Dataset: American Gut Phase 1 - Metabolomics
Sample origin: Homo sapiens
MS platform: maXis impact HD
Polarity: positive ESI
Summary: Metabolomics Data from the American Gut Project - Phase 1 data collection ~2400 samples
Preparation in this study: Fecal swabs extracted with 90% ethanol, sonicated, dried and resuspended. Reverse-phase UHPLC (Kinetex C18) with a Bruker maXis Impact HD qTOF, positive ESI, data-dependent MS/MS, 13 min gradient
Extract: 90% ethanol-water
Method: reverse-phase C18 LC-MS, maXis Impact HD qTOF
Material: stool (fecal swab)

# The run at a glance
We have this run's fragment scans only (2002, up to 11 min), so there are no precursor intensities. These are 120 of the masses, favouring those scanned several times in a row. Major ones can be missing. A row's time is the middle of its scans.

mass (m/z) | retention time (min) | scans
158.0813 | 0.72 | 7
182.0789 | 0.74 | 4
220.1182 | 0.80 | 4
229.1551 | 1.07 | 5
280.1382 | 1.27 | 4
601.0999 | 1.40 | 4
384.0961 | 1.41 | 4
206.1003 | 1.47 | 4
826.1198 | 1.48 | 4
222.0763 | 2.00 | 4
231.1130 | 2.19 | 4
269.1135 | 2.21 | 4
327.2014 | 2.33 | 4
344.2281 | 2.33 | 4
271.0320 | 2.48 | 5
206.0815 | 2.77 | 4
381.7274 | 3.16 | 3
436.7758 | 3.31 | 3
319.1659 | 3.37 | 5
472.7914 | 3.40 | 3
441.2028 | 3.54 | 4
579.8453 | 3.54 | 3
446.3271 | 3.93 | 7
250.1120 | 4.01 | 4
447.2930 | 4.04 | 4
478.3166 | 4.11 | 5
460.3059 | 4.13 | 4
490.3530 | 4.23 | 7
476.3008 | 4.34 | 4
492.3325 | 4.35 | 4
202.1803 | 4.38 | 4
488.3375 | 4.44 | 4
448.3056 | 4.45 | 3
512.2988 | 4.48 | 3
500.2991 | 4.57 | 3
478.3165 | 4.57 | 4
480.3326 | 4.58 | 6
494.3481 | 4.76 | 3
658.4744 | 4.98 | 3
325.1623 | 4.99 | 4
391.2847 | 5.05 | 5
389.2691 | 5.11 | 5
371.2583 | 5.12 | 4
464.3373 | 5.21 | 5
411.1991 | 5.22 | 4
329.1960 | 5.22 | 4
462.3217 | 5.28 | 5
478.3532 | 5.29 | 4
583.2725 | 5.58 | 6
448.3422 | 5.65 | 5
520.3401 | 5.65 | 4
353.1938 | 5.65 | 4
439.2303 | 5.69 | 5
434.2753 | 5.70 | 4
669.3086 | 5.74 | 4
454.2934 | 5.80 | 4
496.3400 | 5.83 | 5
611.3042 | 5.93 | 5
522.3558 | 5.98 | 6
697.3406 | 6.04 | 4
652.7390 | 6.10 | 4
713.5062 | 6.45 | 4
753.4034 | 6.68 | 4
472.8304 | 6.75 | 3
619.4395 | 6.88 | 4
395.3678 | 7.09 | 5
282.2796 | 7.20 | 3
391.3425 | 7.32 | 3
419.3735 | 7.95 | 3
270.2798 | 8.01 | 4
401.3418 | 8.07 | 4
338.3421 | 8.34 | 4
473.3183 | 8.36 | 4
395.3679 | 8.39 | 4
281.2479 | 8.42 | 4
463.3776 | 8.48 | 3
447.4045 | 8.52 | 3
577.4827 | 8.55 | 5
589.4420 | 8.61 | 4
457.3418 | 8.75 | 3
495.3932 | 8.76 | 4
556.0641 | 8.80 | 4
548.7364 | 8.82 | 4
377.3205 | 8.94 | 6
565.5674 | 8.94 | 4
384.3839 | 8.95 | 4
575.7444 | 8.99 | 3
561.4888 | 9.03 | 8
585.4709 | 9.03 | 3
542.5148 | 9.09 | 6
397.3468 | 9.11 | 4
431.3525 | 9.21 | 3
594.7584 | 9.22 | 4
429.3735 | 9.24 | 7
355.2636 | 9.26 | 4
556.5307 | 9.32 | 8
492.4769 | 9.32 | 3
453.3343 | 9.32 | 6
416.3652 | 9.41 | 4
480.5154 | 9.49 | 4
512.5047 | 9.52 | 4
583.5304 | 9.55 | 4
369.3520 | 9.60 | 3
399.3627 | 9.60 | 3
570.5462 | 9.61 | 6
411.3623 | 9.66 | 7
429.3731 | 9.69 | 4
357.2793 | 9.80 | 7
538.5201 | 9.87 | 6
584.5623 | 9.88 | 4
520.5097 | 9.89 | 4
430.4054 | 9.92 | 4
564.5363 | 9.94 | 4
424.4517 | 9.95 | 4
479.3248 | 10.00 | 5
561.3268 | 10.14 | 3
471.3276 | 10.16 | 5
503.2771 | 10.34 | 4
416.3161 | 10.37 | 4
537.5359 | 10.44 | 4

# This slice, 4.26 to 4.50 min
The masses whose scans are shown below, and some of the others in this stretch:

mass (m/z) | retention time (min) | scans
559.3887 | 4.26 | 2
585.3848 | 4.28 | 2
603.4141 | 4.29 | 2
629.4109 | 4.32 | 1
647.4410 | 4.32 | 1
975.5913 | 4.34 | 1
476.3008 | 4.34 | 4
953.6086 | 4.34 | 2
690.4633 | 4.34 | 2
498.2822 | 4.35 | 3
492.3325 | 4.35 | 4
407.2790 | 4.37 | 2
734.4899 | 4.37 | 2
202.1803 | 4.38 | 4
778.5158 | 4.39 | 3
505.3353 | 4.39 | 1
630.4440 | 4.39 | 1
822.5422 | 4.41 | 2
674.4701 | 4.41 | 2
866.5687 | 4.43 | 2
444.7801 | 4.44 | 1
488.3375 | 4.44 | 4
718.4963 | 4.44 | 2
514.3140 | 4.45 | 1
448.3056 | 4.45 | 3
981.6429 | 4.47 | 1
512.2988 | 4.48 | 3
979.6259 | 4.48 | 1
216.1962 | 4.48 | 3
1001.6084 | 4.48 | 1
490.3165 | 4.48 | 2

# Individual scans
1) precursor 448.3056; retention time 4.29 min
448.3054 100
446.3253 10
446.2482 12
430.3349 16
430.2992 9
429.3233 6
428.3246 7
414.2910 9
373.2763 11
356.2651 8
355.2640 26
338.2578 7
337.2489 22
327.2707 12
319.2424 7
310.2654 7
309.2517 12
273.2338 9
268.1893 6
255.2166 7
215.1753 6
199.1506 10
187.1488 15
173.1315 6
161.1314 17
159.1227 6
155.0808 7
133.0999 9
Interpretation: The ion is C26H42NO5+.

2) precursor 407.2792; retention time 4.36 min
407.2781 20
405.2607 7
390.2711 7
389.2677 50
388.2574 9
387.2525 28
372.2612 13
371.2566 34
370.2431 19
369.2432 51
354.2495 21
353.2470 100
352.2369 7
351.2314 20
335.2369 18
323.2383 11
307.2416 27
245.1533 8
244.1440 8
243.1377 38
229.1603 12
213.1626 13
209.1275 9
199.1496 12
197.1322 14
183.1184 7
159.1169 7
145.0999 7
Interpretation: Tentatively 3-alpha-7-beta-12-keto, CC(CCC(=O)O)C1CCC2C3C(O)CC4CC(O)CCC4(C)C3CC(=O)C12C (C24H38O5, [M+H]+).
Peaks:
- 407.2781 C24H39O5+ (precursor)
- 389.2677 C24H37O4+
- 371.2566 C24H35O3+
- 353.2470 C24H33O2+
- 335.2369 C24H31O+
- 307.2416 C23H31+
- 245.1533 C16H21O2+
- 213.1626 C16H21+
- 197.1322 C15H17+
- 159.1169 C12H15+
Possible structures for C24H38O5 [M+H]+ (probability):
- 3-alpha-7-beta-12-keto, CC(CCC(=O)O)C1CCC2C3C(O)CC4CC(O)CCC4(C)C3CC(=O)C12C: 56%
- 3alpha,12beta-Dihydroxy-11-oxo-5beta-cholan-24-oic Acid, CC(CCC(=O)O)C1CCC2C3CCC4CC(O)CCC4(C)C3C(=O)C(O)C12C: 5%
- CC(CCC(=O)O)C1CC(=O)C2C3CCC4CC(O)CCC4(C)C3CC(O)C12C: 4%
- none of these: 35%

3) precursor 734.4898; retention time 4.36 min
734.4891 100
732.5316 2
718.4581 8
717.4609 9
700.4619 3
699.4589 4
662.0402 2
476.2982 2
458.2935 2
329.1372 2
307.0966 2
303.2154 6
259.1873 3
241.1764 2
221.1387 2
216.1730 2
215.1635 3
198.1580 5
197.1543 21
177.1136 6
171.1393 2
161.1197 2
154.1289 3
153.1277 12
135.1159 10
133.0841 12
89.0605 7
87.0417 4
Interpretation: Mass differences fit NH3 to 717.4609. Low-mass fragments fit 153.1277 C10H17O+.

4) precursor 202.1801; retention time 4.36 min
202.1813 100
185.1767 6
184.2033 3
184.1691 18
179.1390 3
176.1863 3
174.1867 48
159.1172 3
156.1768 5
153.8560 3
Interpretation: The ion is C11H24NO2+. This scan alone may not settle the call.

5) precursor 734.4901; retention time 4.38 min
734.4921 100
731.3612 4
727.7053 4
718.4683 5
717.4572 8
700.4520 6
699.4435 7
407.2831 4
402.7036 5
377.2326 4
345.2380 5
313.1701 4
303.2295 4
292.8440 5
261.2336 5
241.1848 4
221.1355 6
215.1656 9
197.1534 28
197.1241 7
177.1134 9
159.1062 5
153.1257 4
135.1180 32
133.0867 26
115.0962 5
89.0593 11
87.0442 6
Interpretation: Low-mass fragments fit 89.0593 C4H9O2+, 87.0442 C4H7O2+.

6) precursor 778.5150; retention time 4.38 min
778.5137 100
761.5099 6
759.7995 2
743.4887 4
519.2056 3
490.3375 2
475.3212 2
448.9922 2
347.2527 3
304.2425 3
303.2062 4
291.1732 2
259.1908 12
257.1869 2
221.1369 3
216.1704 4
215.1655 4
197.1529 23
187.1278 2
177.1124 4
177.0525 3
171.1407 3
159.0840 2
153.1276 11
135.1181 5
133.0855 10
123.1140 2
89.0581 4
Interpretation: Low-mass fragments fit 153.1276 C10H17O+, 133.0855 C6H13O3+.

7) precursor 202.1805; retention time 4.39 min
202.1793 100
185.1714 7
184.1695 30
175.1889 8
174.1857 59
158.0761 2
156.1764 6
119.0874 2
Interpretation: C11H24NO2+; most likely C11H23NO2 as [M+H]+. No structure assigned.
Peaks:
- 202.1793 C11H24NO2+ (precursor)
- 184.1695 C11H22NO+
- 174.1857 C10H24NO+
Possible structures for C11H23NO2 [M+H]+ (probability):
- CCCCCCCCN(C=O)CCO (in silico): 18%
- none of these: 82%

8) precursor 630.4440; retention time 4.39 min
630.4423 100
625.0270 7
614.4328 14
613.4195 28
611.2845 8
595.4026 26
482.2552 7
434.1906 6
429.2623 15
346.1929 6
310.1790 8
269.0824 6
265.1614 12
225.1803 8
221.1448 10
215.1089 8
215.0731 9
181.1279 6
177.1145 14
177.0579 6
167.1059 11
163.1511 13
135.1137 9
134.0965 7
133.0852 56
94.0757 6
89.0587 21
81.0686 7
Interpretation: Low-mass fragments fit 134.0965 C9H12N+.

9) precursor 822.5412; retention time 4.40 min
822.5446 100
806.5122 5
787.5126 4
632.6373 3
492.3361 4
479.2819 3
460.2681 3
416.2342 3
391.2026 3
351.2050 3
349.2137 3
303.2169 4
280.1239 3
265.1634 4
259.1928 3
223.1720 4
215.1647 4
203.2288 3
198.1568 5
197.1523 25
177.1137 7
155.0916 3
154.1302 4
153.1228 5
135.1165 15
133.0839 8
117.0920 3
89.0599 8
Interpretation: Low-mass fragments fit 135.1165 C10H15+, 89.0599 C4H9O2+.

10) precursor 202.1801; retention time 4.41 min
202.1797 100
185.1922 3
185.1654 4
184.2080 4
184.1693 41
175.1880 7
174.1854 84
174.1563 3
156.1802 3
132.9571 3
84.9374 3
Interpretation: C11H24NO2+; most likely C11H23NO2 as [M+H]+. No structure assigned. This scan alone may not settle the call.
Peaks:
- 202.1797 C11H24NO2+ (precursor)
- 184.1693 C11H22NO+
- 174.1854 C10H24NO+

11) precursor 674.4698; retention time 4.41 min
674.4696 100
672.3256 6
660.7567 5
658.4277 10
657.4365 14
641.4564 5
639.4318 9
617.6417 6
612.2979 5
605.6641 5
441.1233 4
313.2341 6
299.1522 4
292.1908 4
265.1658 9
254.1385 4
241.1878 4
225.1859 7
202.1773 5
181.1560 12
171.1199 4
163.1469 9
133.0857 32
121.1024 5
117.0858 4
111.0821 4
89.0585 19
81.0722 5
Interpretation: Tentative composition C32H68NO13+. The call may need more than this one scan.

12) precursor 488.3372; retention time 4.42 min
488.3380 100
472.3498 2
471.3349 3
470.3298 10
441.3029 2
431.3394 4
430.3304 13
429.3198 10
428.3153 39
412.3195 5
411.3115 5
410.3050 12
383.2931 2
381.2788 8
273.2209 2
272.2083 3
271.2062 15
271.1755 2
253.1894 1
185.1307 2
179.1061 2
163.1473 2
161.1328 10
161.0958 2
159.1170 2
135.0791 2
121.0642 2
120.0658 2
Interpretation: The ion is C29H46NO5+. Class: Steroids and steroid derivatives.
Peaks:
- 488.3380 C29H46NO5+ (precursor)
- 430.3304 C27H44NO3+
- 428.3153 C27H42NO3+
- 412.3195 C27H42NO2+
- 411.3115 C24H43O5+
- 410.3050 C27H40NO2+
- 383.2931 C26H39O2+
- 381.2788 C26H37O2+
- 273.2209 C19H29O+
- 271.2062 C19H27O+
- 179.1061 C11H15O2+
- 163.1473 C12H19+
- 161.1328 C12H17+
- 161.0958 C11H13O+
- 159.1170 C12H15+
- 120.0658 C4H10NO3+

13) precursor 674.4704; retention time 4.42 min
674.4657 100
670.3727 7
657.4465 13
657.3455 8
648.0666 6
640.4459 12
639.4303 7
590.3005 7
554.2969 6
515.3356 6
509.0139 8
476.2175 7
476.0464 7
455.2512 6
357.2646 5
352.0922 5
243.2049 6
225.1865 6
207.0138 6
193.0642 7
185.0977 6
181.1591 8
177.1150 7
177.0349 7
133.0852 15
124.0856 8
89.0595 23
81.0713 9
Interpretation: Tentative composition C32H68NO13+. The call may need more than this one scan.

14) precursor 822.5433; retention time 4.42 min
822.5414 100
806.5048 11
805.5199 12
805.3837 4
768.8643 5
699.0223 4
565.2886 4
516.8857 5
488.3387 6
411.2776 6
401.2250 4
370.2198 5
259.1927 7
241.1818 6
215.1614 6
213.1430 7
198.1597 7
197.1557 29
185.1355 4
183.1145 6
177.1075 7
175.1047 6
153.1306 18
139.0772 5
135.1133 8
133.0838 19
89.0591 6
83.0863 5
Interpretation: Low-mass fragments fit 89.0591 C4H9O2+.

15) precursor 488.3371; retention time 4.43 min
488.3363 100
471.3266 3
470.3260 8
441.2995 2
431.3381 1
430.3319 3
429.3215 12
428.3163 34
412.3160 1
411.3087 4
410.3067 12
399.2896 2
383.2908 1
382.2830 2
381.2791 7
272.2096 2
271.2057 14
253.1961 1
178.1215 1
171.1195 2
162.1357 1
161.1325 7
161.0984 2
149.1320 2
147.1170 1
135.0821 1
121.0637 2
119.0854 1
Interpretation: C29H46NO5+; most likely C29H45NO5 as [M+H]+. No structure assigned. Class: Steroids and steroid derivatives.
Peaks:
- 488.3363 C29H46NO5+ (precursor)
- 470.3260 C29H44NO4+
- 441.2995 C28H41O4+
- 430.3319 C27H44NO3+
- 428.3163 C27H42NO3+
- 399.2896 C26H39O3+
- 381.2791 C26H37O2+
- 271.2057 C19H27O+
- 161.1325 C12H17+
- 149.1320 C11H17+
- 121.0637 C8H9O+

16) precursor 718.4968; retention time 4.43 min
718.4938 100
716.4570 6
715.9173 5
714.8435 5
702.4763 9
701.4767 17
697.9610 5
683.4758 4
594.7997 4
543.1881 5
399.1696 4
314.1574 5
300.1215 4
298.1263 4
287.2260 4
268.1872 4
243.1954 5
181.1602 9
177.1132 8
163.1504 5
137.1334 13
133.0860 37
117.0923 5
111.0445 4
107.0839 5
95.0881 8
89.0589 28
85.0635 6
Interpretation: Low-mass fragments fit 133.0860 C6H13O3+, 111.0445 C6H7O2+.

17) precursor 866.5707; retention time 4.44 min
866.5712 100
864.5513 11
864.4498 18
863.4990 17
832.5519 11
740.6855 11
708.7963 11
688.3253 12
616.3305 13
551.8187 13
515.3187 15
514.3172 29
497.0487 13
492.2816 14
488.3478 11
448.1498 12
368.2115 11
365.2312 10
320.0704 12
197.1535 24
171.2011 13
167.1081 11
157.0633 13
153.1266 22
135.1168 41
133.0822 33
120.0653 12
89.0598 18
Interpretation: Tentative composition C40H84NO18+. This ion alone may not settle the call.

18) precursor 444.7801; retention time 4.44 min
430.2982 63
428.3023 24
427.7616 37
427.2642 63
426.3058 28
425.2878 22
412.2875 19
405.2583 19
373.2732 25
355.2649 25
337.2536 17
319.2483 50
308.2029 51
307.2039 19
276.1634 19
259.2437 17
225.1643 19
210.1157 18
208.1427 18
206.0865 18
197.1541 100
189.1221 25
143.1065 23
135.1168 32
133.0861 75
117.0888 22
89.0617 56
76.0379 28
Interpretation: Low-mass fragments fit 143.1065 C8H15O2+, 135.1168 C10H15+, 133.0861 C6H13O3+.

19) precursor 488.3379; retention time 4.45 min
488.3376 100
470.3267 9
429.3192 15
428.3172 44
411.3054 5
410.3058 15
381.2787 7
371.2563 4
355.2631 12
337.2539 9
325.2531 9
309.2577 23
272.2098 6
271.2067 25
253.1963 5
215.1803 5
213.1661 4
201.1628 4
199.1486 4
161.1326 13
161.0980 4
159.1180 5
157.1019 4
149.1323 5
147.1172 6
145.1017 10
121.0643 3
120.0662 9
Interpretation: The ion is C29H46NO5+.

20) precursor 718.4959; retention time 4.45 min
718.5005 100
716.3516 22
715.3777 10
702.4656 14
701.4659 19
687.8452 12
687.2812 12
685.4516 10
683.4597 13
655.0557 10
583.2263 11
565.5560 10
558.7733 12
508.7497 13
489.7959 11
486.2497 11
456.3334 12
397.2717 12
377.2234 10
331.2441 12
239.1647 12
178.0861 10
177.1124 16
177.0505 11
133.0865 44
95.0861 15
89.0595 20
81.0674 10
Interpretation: Mass differences fit H2O + NH3 to 683.4597. Low-mass fragments fit 89.0595 C4H9O2+.

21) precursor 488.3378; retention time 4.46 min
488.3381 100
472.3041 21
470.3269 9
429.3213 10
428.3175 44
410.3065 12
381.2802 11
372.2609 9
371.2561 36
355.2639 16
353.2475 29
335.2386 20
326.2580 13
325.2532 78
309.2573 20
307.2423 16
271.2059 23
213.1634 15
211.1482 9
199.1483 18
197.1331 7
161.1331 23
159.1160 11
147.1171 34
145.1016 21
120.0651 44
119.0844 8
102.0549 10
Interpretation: The ion is C29H46NO5+.
Peaks:
- 488.3381 C29H46NO5+ (precursor)
- 472.3041 C28H42NO5+
- 470.3269 C29H44NO4+
- 355.2639 C24H35O2+
- 353.2475 C24H33O2+
- 325.2532 C23H33O+
- 309.2573 C23H33+
- 307.2423 C23H31+
- 271.2059 C19H27O+
- 213.1634 C16H21+
- 211.1482 C16H19+
- 199.1483 C15H19+
- 197.1331 C15H17+
- 161.1331 C12H17+
- 159.1160 C12H15+
- 147.1171 C11H15+
- 145.1016 C11H13+
- 120.0651 C4H10NO3+
- 119.0844 C9H11+
- 102.0549 C4H8NO2+

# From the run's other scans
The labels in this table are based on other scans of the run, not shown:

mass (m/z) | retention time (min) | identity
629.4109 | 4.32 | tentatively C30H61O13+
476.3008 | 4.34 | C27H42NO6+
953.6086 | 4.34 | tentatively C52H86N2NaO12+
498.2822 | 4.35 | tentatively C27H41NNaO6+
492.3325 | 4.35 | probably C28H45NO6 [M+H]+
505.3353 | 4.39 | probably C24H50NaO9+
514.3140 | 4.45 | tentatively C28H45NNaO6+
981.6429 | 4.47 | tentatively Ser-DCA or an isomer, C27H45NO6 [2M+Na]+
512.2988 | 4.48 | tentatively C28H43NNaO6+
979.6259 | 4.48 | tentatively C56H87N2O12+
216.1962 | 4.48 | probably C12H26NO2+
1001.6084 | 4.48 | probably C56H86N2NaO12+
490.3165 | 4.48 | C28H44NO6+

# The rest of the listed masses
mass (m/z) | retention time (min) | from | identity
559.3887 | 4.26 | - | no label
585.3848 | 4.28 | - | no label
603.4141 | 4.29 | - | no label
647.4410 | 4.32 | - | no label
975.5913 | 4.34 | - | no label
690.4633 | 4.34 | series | probably an ethoxylated polymer, in a series 44.026 Da apart in neutral mass
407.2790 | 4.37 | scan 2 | tentatively 3-alpha-7-beta-12-keto, C24H38O5 [M+H]+
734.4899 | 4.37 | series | probably an ethoxylated polymer, in a series 44.026 Da apart in neutral mass
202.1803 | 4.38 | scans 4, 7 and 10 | probably C11H23NO2 [M+H]+
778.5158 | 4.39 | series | probably an ethoxylated polymer, in a series 44.026 Da apart in neutral mass
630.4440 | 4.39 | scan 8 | no label
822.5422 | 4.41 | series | probably an ethoxylated polymer, in a series 44.026 Da apart in neutral mass
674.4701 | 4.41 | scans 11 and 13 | tentatively C32H68NO13+
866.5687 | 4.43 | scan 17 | tentatively C40H84NO18+, in a PEG-type series, so probably a contaminant
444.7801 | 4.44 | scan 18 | no label
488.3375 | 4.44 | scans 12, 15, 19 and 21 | probably C29H45NO5 [M+H]+
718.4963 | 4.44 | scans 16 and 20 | no label
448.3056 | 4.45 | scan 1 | probably C26H42NO5+